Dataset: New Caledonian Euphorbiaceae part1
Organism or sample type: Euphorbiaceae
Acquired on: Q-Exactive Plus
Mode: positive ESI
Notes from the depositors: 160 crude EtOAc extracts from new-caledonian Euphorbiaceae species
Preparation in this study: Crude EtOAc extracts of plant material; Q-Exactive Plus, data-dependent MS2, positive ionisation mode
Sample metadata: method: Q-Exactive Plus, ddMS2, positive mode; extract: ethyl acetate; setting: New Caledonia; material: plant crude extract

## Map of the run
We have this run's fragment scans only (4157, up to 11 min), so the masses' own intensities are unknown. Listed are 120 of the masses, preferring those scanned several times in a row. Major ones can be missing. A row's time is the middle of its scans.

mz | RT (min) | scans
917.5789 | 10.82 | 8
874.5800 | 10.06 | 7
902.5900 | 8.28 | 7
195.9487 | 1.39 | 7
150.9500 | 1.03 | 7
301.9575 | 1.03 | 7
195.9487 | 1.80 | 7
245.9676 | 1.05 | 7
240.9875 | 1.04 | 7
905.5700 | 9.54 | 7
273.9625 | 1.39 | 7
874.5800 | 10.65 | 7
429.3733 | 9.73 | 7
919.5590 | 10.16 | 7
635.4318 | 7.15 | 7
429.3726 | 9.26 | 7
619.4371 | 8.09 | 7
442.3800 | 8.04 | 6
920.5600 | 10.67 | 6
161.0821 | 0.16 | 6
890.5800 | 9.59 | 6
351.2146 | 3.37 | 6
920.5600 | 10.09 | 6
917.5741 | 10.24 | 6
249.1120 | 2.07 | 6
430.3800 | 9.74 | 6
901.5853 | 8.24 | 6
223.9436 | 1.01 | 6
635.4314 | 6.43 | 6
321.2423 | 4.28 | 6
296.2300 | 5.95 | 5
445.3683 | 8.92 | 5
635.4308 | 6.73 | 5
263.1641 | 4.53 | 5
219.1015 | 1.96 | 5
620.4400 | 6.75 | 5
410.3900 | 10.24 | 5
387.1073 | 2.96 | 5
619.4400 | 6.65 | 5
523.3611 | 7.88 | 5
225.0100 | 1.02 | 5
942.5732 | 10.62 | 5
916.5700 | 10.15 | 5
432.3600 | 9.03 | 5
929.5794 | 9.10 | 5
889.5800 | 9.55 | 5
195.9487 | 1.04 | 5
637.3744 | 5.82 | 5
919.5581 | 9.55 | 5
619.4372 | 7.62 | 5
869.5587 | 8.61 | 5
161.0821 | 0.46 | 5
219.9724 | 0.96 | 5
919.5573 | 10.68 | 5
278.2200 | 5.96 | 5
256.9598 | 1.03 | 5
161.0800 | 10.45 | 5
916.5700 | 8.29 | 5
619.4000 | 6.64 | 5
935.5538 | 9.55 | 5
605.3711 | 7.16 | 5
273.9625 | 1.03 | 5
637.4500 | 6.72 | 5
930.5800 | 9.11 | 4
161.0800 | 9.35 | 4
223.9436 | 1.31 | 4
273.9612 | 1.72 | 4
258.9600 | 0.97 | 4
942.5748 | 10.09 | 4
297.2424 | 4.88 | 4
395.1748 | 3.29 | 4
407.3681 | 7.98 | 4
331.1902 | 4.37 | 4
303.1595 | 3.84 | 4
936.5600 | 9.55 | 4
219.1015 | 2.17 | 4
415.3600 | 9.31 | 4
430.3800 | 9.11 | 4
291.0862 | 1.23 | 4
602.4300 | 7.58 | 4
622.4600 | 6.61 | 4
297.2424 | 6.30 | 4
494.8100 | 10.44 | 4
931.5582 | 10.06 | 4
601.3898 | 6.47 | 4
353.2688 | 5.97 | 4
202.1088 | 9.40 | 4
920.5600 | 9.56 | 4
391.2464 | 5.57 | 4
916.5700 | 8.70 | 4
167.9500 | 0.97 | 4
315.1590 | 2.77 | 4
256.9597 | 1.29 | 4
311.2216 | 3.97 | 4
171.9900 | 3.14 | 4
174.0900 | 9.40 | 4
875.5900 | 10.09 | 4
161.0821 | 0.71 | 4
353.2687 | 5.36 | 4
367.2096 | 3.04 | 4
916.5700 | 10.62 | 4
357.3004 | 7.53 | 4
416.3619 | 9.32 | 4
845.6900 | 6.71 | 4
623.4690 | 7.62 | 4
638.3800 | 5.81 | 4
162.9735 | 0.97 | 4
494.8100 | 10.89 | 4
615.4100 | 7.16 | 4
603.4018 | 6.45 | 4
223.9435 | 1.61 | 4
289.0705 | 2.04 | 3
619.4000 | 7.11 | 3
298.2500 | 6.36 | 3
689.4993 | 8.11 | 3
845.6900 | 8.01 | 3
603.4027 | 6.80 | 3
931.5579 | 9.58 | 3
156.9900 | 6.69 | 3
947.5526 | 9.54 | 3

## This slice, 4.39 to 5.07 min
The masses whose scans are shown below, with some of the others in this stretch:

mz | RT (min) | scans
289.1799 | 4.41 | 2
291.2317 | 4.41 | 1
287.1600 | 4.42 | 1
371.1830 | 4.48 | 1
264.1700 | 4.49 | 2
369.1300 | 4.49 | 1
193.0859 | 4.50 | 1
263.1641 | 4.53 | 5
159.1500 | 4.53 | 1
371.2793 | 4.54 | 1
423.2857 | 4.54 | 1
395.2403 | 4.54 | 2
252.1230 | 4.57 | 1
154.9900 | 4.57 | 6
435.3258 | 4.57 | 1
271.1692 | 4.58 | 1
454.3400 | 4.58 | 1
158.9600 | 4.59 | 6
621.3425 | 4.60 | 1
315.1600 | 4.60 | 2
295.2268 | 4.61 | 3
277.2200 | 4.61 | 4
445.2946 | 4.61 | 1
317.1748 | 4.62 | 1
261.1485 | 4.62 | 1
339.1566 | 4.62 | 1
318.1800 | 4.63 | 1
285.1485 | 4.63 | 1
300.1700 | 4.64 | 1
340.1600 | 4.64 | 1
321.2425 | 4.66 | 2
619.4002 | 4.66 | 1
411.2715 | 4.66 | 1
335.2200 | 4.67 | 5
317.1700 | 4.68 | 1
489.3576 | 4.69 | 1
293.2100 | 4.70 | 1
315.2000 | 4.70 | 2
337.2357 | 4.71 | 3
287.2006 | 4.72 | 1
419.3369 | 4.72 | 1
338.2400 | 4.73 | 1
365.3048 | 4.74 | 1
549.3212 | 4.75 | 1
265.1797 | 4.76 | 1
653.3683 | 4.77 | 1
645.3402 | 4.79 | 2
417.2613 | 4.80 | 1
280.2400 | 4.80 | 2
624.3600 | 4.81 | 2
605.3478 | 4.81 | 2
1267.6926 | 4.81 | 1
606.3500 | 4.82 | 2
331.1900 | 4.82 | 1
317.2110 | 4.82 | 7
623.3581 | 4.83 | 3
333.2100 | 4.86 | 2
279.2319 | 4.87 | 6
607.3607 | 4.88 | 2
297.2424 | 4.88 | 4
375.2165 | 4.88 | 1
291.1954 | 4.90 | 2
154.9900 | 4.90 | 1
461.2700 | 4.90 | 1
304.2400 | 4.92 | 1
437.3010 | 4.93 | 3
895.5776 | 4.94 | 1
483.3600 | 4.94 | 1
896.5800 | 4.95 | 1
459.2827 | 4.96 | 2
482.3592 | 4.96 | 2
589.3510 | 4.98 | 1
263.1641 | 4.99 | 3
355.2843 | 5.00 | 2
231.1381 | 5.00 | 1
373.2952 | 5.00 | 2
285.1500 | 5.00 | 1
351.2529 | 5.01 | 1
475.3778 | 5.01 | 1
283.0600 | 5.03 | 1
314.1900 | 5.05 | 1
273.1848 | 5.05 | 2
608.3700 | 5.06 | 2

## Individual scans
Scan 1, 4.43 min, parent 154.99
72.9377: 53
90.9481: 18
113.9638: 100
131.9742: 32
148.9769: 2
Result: Likely inorganic or metal-containing ion. Estimated probability 0.80.

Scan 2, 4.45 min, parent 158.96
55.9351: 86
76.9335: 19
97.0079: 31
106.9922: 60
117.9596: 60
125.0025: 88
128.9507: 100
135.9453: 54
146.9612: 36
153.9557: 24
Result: Likely inorganic or metal-containing ion. Estimated probability 0.80.

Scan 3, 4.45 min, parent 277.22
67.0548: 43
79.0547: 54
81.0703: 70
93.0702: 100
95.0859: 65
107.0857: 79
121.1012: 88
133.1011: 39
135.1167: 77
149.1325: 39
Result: Fragments with one fitting formula: 67.0548 C5H7+.

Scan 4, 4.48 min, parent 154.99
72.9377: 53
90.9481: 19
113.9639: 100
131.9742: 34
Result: Likely inorganic or metal-containing ion. Estimated probability 0.80.

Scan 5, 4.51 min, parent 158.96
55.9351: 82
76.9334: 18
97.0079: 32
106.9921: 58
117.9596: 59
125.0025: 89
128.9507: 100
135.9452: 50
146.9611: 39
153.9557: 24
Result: Likely inorganic or metal-containing ion. Estimated probability 0.80.

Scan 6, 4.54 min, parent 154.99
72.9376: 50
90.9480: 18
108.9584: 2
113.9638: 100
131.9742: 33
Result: Likely inorganic or metal-containing ion. Estimated probability 0.80.

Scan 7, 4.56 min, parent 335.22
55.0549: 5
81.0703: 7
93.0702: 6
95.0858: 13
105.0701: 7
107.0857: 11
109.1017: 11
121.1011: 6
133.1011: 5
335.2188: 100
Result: Fragments with one fitting formula: 109.1017 C8H13+, 107.0857 C8H11+, 105.0701 C8H9+, 95.0858 C7H11+, 93.0702 C7H9+, 81.0703 C6H9+, 55.0549 C4H7+.

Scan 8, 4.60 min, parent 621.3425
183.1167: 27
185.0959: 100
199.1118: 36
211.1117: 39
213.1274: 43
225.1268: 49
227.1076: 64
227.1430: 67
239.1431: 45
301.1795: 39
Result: Unknown.

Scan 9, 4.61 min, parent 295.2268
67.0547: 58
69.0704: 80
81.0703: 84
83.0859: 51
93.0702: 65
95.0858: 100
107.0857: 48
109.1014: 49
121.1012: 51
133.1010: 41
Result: FA 18:3;O, C18H30O3, [M+H]+ (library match).
Peak formulas, by exact mass: 67.0547 C5H7+; 69.0704 C5H9+; 81.0703 C6H9+; 83.0859 C6H11+; 93.0702 C7H9+; 95.0858 C7H11+; 107.0857 C8H11+ (loss of C10H20O3); 109.1014 C8H13+ (loss of C10H18O3)

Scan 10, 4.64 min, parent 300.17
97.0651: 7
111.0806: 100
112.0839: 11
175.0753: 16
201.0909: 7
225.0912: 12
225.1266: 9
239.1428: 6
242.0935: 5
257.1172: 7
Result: Fragments with one fitting formula: 111.0806 C7H11O+, 97.0651 C6H9O+.

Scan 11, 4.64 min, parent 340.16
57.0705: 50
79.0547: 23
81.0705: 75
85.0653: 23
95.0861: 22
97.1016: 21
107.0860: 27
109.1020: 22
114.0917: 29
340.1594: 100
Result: Fragments with one fitting formula: 114.0917 C6H12NO+, 109.1020 C8H13+, 107.0860 C8H11+, 97.1016 C7H13+, 95.0861 C7H11+, 85.0653 C5H9O+, 81.0705 C6H9+, 79.0547 C6H7+, 57.0705 C4H9+.

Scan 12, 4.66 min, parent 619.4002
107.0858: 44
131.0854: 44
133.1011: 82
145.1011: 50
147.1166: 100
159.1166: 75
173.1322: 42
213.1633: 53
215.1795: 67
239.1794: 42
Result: Fragments with one fitting formula: 173.1322 C13H17+, 131.0854 C10H11+, 107.0858 C8H11+.

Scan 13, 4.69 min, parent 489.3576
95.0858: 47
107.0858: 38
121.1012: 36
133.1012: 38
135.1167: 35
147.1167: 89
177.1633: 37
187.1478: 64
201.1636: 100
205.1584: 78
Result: C30H48O5, [M+H]+: arjunic acid or an isomer (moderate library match). CC1(C)CCC2(C(=O)O)CCC3(C)C(=CCC4C5(C)CC(O)C(O)C(C)(C)C5CCC43C)C2C1O Ambiguous: euscaphic acid (CC1CCC2(C(=O)O)CCC3(C)C(=CCC4C5(C)CC(O)C(O)C(C)(C)C5CCC43C)C2C1(C)O) fits too. Compound class: Lipids and lipid-like molecules / Prenol lipids.
Peak formulas, by exact mass: 95.0858 C7H11+; 107.0858 C8H11+; 177.1633 C13H21+; 187.1478 C14H19+; 201.1636 C15H21+; 205.1584 C14H21O+

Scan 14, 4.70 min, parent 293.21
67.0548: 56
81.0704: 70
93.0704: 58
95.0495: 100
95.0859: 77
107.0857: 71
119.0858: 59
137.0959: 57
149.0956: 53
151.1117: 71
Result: Lipid FA 18:3;O2 (C18H30O4, [M+H-H2O]+), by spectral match.
Peak formulas, by exact mass: 67.0548 C5H7+; 81.0704 C6H9+; 93.0704 C7H9+; 95.0495 C6H7O+ (loss of C12H22O2); 95.0859 C7H11+ (loss of C11H18O3); 107.0857 C8H11+ (loss of C10H18O3); 119.0858 C9H11+ (loss of C9H18O3); 137.0959 C9H13O+ (loss of C9H16O2); 149.0956 C10H13O+ (loss of C8H16O2)

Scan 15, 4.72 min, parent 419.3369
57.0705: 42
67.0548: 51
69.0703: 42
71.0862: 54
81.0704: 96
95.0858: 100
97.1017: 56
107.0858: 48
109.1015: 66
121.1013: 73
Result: Fragments with one fitting formula: 109.1015 C8H13+, 107.0858 C8H11+, 97.1017 C7H13+, 95.0858 C7H11+, 81.0704 C6H9+, 71.0862 C5H11+, 69.0703 C5H9+, 67.0548 C5H7+, 57.0705 C4H9+.

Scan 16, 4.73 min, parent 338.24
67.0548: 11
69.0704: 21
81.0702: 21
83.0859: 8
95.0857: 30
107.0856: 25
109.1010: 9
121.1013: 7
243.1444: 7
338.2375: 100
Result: Fragments with one fitting formula: 109.1010 C8H13+, 107.0856 C8H11+, 95.0857 C7H11+, 83.0859 C6H11+, 81.0702 C6H9+, 69.0704 C5H9+, 67.0548 C5H7+.

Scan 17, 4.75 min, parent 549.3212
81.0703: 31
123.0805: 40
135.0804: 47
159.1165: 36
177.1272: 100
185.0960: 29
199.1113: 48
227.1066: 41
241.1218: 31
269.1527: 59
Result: Fragments with one fitting formula: 135.0804 C9H11O+, 123.0805 C8H11O+, 81.0703 C6H9+.

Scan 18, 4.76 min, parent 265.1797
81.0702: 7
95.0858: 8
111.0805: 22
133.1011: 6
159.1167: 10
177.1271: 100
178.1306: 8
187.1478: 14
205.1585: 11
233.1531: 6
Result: Fragments with one fitting formula: 111.0805 C7H11O+, 95.0858 C7H11+, 81.0702 C6H9+.

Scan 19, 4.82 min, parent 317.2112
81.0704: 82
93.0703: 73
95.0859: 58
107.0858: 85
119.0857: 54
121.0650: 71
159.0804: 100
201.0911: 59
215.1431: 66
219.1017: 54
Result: Level 3: C20H28O3 | [M+H]+ | 9-hydroxy-1,4a-dimethyl-7-propan-2-yl-2,3,4,9,10,10a-hexahydrophenanthrene-1-carboxylic acid or isomer | CC(C)c1ccc2c(c1)C(O)CC1C(C)(C(=O)O)CCCC21C Ambiguous: 7-ethenyl-1,4a,7-trimethyl-6-oxo-2,3,4,8,8a,9,10,10a-octahydrophenanthrene-1-carboxylic acid (C=CC1(C)CC2CCC3C(C)(C(=O)O)CCCC3(C)C2=CC1=O) fits too. (Lipids and lipid-like molecules / Prenol lipids).
Peak formulas, by exact mass: 81.0704 C6H9+; 93.0703 C7H9+; 95.0859 C7H11+; 107.0858 C8H11+; 119.0857 C9H11+ (loss of C11H18O3); 121.0650 C8H9O+ (loss of C12H20O2); 159.0804 C11H11O+ (loss of C9H18O2)

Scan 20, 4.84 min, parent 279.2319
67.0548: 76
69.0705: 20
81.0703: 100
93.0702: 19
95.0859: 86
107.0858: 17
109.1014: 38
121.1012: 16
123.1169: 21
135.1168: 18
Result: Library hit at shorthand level: FA 18:2;O | C18H32O3 | [M+H-H2O]+. (fatty acid).
Peak formulas, by exact mass: 67.0548 C5H7+; 69.0705 C5H9+; 81.0703 C6H9+ (loss of C12H22O2); 93.0702 C7H9+ (loss of C11H22O2); 95.0859 C7H11+ (loss of C11H20O2); 107.0858 C8H11+ (loss of C10H20O2); 109.1014 C8H13+ (loss of C10H18O2); 123.1169 C9H15+ (loss of C9H16O2)

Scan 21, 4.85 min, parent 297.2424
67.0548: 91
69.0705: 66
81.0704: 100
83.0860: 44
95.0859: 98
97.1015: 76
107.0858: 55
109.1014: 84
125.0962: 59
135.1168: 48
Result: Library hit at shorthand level: FA 18:2;O | C18H32O3 | [M+H]+. The places of the oxygens and of any double bond are not determined.
Peak formulas, by exact mass: 67.0548 C5H7+; 69.0705 C5H9+; 81.0704 C6H9+; 83.0860 C6H11+; 95.0859 C7H11+; 97.1015 C7H13+; 107.0858 C8H11+ (loss of C10H22O3); 109.1014 C8H13+ (loss of C10H20O3); 125.0962 C8H13O+ (loss of C10H20O2)

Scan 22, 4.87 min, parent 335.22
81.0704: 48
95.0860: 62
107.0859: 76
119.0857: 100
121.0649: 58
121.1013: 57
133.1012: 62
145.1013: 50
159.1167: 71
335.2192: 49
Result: Formula C20H30O4, ion [M+H]+. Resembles 7-hydroxy-1,4a-dimethyl-9-oxo-7-propan-2-yl-2,3,4,4b,5,6,10,10a-octahydrophenanthrene-1-carboxylic acid (CC(C)C1(O)C=C2C(=O)CC3C(C)(C(=O)O)CCCC3(C)C2CC1) but not peak for peak; possibly an isomer.
Peak formulas, by exact mass: 81.0704 C6H9+; 95.0860 C7H11+; 107.0859 C8H11+; 119.0857 C9H11+; 335.2192 C20H31O4+ (precursor)

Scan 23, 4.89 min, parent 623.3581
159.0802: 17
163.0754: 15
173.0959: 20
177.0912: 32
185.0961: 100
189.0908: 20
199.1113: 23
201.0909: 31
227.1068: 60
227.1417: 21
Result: Unassigned.

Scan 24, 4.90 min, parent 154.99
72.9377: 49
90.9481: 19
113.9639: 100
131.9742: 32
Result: Likely inorganic or metal-containing ion. Estimated probability 0.80.

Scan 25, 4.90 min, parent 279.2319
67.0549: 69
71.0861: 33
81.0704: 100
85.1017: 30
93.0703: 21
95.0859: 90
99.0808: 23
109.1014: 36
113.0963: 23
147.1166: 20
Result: C18H32O3, seen as [M+H-H2O]+: FA 18:2;O.
Peak formulas, by exact mass: 67.0549 C5H7+; 71.0861 C5H11+; 81.0704 C6H9+ (loss of C12H22O2); 85.1017 C6H13+ (loss of C12H18O2); 93.0703 C7H9+ (loss of C11H22O2); 95.0859 C7H11+ (loss of C11H20O2); 99.0808 C6H11O+ (loss of C12H20O); 109.1014 C8H13+ (loss of C10H18O2); 113.0963 C7H13O+ (loss of C11H18O)

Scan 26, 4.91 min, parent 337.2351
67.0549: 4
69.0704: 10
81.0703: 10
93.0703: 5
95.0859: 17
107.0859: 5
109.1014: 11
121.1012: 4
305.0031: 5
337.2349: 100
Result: Fragments with one fitting formula: 109.1014 C8H13+, 107.0859 C8H11+, 95.0859 C7H11+, 93.0703 C7H9+, 81.0703 C6H9+, 69.0704 C5H9+, 67.0549 C5H7+.

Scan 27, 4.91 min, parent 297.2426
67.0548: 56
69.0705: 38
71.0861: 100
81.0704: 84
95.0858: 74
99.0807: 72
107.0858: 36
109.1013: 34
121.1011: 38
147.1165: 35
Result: FA 18:1;O2, C18H34O4, [M+H-H2O]+ (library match). Compound class: fatty acid.
Peak formulas, by exact mass: 67.0548 C5H7+; 69.0705 C5H9+; 71.0861 C5H11+; 81.0704 C6H9+; 95.0858 C7H11+; 99.0807 C6H11O+ (loss of C12H22O2); 107.0858 C8H11+ (loss of C10H22O3); 109.1013 C8H13+ (loss of C10H20O3)

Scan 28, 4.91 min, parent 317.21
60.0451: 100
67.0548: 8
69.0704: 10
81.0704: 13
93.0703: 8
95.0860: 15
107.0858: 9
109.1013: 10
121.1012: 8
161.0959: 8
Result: Fragments with one fitting formula: 109.1013 C8H13+, 107.0858 C8H11+, 95.0860 C7H11+, 93.0703 C7H9+, 81.0704 C6H9+, 69.0704 C5H9+, 67.0548 C5H7+, 60.0451 C2H6NO+.

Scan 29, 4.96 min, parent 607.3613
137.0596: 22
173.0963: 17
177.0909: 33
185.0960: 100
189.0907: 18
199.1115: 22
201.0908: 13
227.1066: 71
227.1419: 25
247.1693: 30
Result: Unassigned.

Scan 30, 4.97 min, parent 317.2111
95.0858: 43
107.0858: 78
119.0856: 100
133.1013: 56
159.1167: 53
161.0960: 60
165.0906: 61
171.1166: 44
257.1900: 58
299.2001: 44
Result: Fragments with one fitting formula: 171.1166 C13H15+, 119.0856 C9H11+, 107.0858 C8H11+, 95.0858 C7H11+.

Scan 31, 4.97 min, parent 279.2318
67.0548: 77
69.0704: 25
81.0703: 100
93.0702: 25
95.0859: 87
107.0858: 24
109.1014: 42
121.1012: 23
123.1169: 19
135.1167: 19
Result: C18H32O3, seen as [M+H-H2O]+: FA 18:2;O.
Peak formulas, by exact mass: 67.0548 C5H7+; 69.0704 C5H9+; 81.0703 C6H9+ (loss of C12H22O2); 93.0702 C7H9+ (loss of C11H22O2); 95.0859 C7H11+ (loss of C11H20O2); 107.0858 C8H11+ (loss of C10H20O2); 109.1014 C8H13+ (loss of C10H18O2); 123.1169 C9H15+ (loss of C9H16O2)

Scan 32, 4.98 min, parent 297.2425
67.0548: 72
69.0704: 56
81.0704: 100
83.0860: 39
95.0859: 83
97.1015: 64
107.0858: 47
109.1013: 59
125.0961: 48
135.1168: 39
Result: Lipid FA 18:2;O (C18H32O3, [M+H]+), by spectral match. Class: fatty acid.
Peak formulas, by exact mass: 67.0548 C5H7+; 69.0704 C5H9+; 81.0704 C6H9+; 83.0860 C6H11+; 95.0859 C7H11+; 97.1015 C7H13+; 107.0858 C8H11+ (loss of C10H22O3); 109.1013 C8H13+ (loss of C10H20O3); 125.0961 C8H13O+ (loss of C10H20O2)

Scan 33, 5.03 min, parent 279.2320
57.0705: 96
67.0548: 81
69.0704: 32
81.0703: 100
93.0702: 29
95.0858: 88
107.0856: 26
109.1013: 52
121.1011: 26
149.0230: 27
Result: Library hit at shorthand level: FA 18:2;O | C18H32O3 | [M+H-H2O]+. Class: fatty acid.
Peak formulas, by exact mass: 57.0705 C4H9+; 67.0548 C5H7+; 69.0704 C5H9+; 81.0703 C6H9+ (loss of C12H22O2); 93.0702 C7H9+ (loss of C11H22O2); 95.0858 C7H11+ (loss of C11H20O2); 107.0856 C8H11+ (loss of C10H20O2); 109.1013 C8H13+ (loss of C10H18O2)

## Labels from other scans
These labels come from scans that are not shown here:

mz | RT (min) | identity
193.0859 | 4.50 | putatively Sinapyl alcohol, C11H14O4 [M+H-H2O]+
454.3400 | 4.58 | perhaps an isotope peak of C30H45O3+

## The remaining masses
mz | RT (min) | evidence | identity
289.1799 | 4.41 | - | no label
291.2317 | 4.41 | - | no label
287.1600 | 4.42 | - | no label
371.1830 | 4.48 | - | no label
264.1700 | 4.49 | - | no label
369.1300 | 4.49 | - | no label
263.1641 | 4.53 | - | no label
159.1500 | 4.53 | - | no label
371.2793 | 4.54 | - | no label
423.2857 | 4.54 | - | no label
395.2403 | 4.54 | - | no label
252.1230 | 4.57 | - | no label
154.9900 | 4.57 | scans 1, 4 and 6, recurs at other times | probably an inorganic or metal-containing ion (perhaps background, or a peak's tail)
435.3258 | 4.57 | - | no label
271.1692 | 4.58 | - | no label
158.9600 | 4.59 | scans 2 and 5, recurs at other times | probably an inorganic or metal-containing ion (perhaps background, or a peak's tail)
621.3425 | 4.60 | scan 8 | no label
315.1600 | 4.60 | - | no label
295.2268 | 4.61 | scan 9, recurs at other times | putatively FA 18:3;O, C18H30O3 [M+H]+ (perhaps background, or a peak's tail)
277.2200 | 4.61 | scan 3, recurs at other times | no label (perhaps background, or a peak's tail)
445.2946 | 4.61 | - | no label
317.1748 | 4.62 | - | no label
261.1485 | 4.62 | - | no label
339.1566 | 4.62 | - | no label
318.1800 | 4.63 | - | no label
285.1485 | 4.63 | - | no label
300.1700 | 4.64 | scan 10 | no label
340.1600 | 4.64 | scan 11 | no label
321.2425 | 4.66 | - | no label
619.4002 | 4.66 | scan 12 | no label
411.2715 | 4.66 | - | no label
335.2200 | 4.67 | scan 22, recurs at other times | tentatively 7-hydroxy-1,4a-dimethyl-9-oxo-7-propan-2-yl-2,3,4,4b,5,6,10,10a-octahydrophenanthrene-1-carboxylic acid or an isomer, C20H30O4 [M+H]+ (perhaps background, or a peak's tail)
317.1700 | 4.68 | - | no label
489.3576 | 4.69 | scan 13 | tentatively arjunic acid or an isomer, C30H48O5 [M+H]+
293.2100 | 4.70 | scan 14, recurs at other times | putatively FA 18:3;O2, C18H30O4 [M+H-H2O]+ (perhaps background, or a peak's tail)
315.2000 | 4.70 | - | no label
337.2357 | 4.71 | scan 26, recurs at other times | no label (perhaps background, or a peak's tail)
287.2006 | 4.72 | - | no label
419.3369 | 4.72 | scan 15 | no label
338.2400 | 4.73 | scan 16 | no label
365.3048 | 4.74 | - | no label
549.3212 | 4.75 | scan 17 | no label
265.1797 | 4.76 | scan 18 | no label
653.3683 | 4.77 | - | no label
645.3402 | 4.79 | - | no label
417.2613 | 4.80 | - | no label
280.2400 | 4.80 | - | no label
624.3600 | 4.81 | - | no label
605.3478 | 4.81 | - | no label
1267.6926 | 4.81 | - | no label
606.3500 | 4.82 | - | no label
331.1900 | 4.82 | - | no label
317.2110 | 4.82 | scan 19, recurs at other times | tentatively 9-hydroxy-1,4a-dimethyl-7-propan-2-yl-2,3,4,9,10,10a-hexahydrophenanthrene-1-carboxylic acid or an isomer, C20H28O3 [M+H]+ (perhaps background, or a peak's tail)
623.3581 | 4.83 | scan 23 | no label
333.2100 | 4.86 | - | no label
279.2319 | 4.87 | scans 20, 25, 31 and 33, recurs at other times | putatively FA 18:2;O, C18H32O3 [M+H-H2O]+ (perhaps background, or a peak's tail)
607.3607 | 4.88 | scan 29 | no label
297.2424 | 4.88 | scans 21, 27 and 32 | putatively FA 18:2;O, C18H32O3 [M+H]+
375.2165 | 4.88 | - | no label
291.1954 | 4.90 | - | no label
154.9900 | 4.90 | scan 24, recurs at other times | probably an inorganic or metal-containing ion (perhaps background, or a peak's tail)
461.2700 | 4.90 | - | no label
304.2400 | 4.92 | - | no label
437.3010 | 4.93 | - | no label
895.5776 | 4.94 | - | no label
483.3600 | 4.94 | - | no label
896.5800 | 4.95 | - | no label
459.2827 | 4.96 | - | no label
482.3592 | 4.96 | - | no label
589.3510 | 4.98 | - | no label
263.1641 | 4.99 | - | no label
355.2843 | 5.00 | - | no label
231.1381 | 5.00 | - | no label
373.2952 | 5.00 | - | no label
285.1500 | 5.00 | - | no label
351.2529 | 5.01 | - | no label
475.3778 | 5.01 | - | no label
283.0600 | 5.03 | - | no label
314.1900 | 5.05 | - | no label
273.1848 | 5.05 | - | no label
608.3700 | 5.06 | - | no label